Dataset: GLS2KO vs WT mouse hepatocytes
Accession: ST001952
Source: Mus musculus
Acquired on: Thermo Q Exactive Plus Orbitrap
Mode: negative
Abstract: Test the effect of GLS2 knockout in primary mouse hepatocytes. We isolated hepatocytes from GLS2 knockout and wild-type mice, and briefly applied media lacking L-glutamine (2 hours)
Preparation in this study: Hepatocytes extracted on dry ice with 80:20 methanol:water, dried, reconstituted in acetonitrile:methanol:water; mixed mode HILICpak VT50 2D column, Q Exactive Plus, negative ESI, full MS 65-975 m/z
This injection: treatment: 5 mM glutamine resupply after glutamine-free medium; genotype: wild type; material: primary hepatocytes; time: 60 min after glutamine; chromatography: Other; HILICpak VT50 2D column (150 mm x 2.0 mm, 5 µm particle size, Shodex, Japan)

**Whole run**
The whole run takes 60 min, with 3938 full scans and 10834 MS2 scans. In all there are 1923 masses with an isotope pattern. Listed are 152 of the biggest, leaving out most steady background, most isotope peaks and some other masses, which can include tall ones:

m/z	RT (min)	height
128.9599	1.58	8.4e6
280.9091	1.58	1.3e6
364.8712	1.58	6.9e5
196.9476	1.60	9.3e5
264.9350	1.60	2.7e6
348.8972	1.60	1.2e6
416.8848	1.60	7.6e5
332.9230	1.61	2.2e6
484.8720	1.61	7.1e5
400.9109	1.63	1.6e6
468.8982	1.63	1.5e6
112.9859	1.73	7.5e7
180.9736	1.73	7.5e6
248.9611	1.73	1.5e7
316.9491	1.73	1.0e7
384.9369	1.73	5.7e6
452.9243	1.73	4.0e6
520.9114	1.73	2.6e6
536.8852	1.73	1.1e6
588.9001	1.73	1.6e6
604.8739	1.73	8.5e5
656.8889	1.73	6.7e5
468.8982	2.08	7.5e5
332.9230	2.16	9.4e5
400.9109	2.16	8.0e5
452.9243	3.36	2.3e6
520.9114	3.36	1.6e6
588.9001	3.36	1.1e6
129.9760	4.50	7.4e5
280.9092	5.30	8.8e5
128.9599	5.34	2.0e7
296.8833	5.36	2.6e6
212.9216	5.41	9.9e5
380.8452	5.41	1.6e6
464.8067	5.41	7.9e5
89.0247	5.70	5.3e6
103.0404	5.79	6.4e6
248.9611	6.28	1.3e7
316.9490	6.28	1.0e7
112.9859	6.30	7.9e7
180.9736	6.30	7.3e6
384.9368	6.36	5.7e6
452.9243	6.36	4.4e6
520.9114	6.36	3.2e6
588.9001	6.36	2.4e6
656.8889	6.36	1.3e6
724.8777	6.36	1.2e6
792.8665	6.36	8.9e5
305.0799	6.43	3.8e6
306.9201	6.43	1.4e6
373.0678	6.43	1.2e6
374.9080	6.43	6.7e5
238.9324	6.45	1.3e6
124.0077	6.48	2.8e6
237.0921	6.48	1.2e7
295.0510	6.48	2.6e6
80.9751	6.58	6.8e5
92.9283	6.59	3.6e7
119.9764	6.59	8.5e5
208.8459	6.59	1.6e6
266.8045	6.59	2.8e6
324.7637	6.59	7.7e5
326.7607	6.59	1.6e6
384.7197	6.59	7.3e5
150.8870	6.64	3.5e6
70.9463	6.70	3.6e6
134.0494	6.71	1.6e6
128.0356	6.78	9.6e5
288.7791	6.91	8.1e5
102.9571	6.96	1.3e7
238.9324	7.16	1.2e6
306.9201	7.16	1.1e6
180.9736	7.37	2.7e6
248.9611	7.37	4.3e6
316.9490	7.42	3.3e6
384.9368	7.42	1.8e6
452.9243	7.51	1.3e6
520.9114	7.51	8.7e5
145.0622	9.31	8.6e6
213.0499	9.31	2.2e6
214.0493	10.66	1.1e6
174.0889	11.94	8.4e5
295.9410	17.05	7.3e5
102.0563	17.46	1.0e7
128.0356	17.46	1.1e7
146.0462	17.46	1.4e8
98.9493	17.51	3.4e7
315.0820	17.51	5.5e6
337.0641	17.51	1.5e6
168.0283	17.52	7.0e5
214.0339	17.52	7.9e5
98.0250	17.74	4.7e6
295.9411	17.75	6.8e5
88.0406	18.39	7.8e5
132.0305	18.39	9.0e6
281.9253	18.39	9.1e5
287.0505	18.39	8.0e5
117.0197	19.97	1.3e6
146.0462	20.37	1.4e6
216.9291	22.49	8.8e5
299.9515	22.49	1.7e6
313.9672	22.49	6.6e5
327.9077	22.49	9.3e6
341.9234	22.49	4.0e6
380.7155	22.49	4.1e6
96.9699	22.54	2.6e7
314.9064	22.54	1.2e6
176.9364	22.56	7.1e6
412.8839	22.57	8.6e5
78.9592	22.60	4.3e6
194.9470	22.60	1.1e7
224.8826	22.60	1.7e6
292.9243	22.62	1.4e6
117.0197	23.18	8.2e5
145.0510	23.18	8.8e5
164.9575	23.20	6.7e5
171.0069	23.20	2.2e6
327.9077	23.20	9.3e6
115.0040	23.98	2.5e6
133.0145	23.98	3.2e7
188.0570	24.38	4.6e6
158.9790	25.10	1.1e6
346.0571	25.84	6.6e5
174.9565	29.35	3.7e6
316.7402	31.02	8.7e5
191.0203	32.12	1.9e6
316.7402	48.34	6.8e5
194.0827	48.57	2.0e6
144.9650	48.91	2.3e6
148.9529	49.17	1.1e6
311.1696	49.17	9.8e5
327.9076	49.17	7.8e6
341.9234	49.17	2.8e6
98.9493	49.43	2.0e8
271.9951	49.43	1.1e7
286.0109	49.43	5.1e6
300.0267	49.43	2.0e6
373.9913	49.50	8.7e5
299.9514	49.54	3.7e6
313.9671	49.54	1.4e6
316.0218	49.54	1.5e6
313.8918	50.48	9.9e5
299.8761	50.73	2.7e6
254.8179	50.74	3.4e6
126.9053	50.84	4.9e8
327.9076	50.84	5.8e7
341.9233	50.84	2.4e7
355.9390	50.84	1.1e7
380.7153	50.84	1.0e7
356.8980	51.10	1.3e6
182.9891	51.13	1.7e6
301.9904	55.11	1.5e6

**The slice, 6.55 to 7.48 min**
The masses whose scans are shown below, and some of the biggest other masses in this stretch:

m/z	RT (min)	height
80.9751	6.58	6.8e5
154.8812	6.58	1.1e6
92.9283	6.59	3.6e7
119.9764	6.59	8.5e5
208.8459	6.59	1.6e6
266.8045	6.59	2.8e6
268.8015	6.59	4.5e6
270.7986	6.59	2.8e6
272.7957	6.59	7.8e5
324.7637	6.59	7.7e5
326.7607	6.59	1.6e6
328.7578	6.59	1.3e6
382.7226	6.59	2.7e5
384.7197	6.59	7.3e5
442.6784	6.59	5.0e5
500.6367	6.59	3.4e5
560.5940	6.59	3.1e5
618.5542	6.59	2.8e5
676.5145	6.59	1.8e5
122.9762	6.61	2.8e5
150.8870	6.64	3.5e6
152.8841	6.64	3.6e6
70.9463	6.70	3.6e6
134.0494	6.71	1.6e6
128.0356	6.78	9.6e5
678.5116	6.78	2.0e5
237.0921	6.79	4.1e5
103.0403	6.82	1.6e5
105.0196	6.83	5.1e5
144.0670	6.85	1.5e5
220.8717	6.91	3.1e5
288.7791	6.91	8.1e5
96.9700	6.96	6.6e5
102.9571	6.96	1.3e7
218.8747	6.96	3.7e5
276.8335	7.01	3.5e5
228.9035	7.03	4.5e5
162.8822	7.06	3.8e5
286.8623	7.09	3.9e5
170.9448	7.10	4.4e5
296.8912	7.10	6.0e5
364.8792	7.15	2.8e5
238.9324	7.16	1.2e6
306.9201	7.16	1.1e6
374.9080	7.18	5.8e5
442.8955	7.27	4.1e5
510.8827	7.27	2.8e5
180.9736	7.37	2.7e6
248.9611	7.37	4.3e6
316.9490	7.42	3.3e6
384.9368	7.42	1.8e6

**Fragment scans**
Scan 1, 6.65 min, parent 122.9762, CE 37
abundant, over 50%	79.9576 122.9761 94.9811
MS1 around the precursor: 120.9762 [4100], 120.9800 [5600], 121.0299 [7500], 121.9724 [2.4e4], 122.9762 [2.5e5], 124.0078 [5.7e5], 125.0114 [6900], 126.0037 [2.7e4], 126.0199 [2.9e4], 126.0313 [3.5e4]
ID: Ion C2H3O4S-, likely [M-H]- of C2H4O4S; structure open. Estimated probability 0.99. Likely class: Organic sulfonic acids and derivatives.
Peak formulas, by exact mass:
  122.9761 C2H3O4S- precursor
  94.9811 CH3O3S-
Possible structures for C2H4O4S [M-H]- (probability):
  0.48 Sulfoacetaldehyde, O=CCS(=O)(=O)O
  0.04 oxirane-2-sulfonic acid, O=S(=O)(O)C1CO1
  0.48 none of these

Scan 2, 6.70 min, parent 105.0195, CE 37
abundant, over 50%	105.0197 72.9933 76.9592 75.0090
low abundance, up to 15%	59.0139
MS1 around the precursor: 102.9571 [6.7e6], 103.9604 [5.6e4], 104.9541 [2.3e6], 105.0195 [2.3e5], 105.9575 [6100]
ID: The ion is C3H5O4-. Estimated probability 1.00.
Peak formulas, by exact mass:
  105.0197 C3H5O4- precursor
  75.0090 C2H3O3-
  72.9933 C2HO3-
  59.0139 C2H3O2-

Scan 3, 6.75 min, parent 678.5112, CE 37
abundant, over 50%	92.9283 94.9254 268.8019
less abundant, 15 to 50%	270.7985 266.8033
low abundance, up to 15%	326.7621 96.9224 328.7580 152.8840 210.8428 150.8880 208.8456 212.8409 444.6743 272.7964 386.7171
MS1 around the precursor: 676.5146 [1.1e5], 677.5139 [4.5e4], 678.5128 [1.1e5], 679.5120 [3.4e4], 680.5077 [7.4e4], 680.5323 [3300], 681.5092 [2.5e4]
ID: Likely inorganic or metal-containing ion. Estimated probability 0.80.

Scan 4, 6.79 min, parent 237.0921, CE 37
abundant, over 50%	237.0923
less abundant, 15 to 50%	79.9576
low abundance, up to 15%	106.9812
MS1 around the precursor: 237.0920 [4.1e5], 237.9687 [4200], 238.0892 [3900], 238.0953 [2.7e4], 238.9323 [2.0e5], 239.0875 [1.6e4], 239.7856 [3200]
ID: 4-(2-Hydroxyethyl)-1-piperazineethanesulfonic acid, O=S(=O)(O)CCN1CCN(CCO)CC1; C8H18N2O4S, [M-H]-. No standard was run. Estimated probability 0.94. Likely class: Diazinanes.
Peak formulas, by exact mass:
  237.0923 C8H17N2O4S- precursor
  106.9812 C2H3O3S-
Possible structures for C8H18N2O4S [M-H]- (probability):
  0.94 4-(2-Hydroxyethyl)-1-piperazineethanesulfonic acid, O=S(=O)(O)CCN1CCN(CCO)CC1
  0.06 none of these

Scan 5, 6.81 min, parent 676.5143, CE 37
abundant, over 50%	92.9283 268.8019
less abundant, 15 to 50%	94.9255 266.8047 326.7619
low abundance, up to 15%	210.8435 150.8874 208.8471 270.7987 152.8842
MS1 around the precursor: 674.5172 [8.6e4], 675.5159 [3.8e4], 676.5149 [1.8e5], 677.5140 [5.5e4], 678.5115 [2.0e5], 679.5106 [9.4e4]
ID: Likely inorganic or metal-containing ion. Estimated probability 0.80.

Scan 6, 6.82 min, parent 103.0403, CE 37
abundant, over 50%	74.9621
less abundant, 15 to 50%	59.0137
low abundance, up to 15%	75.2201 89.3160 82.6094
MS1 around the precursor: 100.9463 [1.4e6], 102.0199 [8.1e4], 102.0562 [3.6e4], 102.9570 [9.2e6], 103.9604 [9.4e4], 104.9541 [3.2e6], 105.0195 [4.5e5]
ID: The ion is C4H7O3-. Much of the strong signal is not assigned to this ion. The spectrum may be mixed.

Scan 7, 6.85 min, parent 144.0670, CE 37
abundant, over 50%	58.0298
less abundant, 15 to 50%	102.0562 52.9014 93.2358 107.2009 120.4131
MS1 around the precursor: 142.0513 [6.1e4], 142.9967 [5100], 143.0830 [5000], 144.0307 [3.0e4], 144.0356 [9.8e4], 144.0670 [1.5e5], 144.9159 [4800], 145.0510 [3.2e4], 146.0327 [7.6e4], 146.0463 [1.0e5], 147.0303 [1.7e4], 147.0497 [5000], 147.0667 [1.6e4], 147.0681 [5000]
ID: Ion C6H10NO3-, likely [M-H]- of C6H11NO3; structure open. Estimated probability 0.92.
Peak formulas, by exact mass:
  102.0562 C4H8NO2-
  58.0298 C2H4NO-

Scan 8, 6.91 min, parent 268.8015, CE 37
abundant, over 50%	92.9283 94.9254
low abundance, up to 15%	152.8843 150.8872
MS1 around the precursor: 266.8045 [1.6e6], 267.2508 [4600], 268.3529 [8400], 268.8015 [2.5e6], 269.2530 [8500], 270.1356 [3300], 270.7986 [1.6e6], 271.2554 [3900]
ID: Likely inorganic or metal-containing ion. Estimated probability 0.80.

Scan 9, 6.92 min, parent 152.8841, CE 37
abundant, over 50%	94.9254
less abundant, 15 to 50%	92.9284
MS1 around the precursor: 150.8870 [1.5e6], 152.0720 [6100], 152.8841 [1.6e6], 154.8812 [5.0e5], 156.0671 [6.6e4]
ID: Likely inorganic or metal-containing ion. Estimated probability 0.80.

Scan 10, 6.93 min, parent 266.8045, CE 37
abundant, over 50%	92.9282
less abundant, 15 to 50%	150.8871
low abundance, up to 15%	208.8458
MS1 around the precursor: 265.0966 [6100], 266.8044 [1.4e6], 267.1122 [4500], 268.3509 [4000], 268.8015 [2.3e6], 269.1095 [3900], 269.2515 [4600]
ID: Reads as salt cluster ion (Cl5Na4-). Estimated probability 0.96.

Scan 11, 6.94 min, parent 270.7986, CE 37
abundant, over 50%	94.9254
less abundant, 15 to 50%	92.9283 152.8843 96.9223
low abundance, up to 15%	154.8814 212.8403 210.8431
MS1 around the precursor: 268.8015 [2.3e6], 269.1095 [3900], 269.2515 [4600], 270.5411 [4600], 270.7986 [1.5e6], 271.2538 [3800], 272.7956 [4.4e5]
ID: Likely inorganic or metal-containing ion. Estimated probability 0.80.

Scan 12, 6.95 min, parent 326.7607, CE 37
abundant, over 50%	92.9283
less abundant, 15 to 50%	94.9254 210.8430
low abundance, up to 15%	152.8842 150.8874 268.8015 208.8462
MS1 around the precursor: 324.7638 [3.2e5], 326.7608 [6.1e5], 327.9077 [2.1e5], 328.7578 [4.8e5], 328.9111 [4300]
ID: Likely inorganic or metal-containing ion. Estimated probability 0.80.

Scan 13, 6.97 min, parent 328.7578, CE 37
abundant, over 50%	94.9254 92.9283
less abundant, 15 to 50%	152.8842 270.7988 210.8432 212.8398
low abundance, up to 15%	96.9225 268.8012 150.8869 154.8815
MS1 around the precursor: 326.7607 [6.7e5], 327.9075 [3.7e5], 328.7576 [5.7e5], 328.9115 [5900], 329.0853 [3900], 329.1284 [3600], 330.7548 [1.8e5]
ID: Likely inorganic or metal-containing ion. Estimated probability 0.80.

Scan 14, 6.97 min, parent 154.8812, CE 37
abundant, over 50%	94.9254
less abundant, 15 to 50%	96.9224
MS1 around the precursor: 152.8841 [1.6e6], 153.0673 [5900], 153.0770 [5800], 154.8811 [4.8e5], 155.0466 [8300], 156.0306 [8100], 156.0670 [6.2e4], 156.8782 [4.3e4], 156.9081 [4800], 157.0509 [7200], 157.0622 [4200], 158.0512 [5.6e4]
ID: Likely inorganic or metal-containing ion. Estimated probability 0.65.

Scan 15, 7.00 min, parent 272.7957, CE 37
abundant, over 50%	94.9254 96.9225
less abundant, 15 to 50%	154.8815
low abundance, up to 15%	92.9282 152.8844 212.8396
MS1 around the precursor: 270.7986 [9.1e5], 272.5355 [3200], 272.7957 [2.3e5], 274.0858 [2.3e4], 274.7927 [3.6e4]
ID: Likely inorganic or metal-containing ion. Estimated probability 0.80.

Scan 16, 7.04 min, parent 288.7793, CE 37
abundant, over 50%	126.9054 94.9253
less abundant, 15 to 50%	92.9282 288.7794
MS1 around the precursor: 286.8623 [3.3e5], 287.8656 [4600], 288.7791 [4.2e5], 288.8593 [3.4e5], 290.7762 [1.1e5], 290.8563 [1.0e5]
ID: Likely inorganic or metal-containing ion. Estimated probability 0.80.

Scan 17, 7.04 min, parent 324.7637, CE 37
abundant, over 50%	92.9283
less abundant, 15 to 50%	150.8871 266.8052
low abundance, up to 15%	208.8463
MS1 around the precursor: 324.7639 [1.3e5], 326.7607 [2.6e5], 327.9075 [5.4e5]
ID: Likely inorganic or metal-containing ion. Estimated probability 0.80.

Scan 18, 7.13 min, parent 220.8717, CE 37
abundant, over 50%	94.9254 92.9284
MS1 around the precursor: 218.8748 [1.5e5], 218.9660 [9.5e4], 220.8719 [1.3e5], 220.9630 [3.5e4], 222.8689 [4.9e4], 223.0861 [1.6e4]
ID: Likely inorganic or metal-containing ion. Estimated probability 0.80.

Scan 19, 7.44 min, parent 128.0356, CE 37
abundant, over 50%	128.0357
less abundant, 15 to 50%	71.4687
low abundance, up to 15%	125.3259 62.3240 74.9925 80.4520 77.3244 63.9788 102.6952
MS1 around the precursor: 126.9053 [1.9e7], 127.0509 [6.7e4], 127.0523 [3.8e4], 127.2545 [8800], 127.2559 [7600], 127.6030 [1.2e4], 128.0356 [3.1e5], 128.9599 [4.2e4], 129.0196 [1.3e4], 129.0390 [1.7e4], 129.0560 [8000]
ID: The ion is C5H6NO3-. A better scan would help confirm this.

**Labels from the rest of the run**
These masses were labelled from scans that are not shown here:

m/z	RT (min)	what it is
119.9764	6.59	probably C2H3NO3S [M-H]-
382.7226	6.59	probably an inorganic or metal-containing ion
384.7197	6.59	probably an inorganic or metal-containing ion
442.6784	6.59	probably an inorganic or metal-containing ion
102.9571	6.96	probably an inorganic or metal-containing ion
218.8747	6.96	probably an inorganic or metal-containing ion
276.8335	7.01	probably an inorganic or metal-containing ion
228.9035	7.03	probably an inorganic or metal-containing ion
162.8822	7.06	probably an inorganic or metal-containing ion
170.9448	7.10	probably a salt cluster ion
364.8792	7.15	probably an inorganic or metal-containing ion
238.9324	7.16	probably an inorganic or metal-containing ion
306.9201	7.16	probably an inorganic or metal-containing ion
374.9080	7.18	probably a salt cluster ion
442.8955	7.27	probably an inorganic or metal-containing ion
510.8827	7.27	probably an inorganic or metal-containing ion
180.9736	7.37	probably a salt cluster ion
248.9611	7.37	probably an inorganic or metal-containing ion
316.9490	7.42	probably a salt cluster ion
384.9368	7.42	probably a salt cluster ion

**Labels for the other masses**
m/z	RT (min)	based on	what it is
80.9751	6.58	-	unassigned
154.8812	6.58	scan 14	probably an inorganic or metal-containing ion
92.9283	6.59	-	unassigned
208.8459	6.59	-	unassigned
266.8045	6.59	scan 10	probably a salt cluster ion
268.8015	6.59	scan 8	probably an inorganic or metal-containing ion
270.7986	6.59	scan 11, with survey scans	probably an isotope peak of 268.8015
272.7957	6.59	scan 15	probably an inorganic or metal-containing ion
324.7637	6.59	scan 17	probably an inorganic or metal-containing ion
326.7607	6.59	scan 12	probably an inorganic or metal-containing ion
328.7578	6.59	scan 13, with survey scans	probably an isotope peak of 326.7607
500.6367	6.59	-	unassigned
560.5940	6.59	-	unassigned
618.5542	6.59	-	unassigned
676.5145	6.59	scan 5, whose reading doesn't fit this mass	unassigned
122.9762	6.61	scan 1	probably C2H4O4S [M-H]-
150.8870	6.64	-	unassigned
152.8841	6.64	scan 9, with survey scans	probably an isotope peak of 150.8870
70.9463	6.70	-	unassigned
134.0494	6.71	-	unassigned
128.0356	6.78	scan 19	probably C5H6NO3-
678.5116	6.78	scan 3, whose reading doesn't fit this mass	unassigned
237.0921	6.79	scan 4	4-(2-Hydroxyethyl)-1-piperazineethanesulfonic acid, C8H18N2O4S [M-H]-, usually a lab contaminant
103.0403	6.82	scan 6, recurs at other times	probably C4H7O3- (the spectrum may be mixed) (perhaps background, or a peak's tail)
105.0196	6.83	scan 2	C3H5O4-
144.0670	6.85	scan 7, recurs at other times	probably C6H11NO3 [M-H]- (perhaps background, or a peak's tail)
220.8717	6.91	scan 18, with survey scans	probably an isotope peak of 218.8747
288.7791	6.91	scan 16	probably an inorganic or metal-containing ion
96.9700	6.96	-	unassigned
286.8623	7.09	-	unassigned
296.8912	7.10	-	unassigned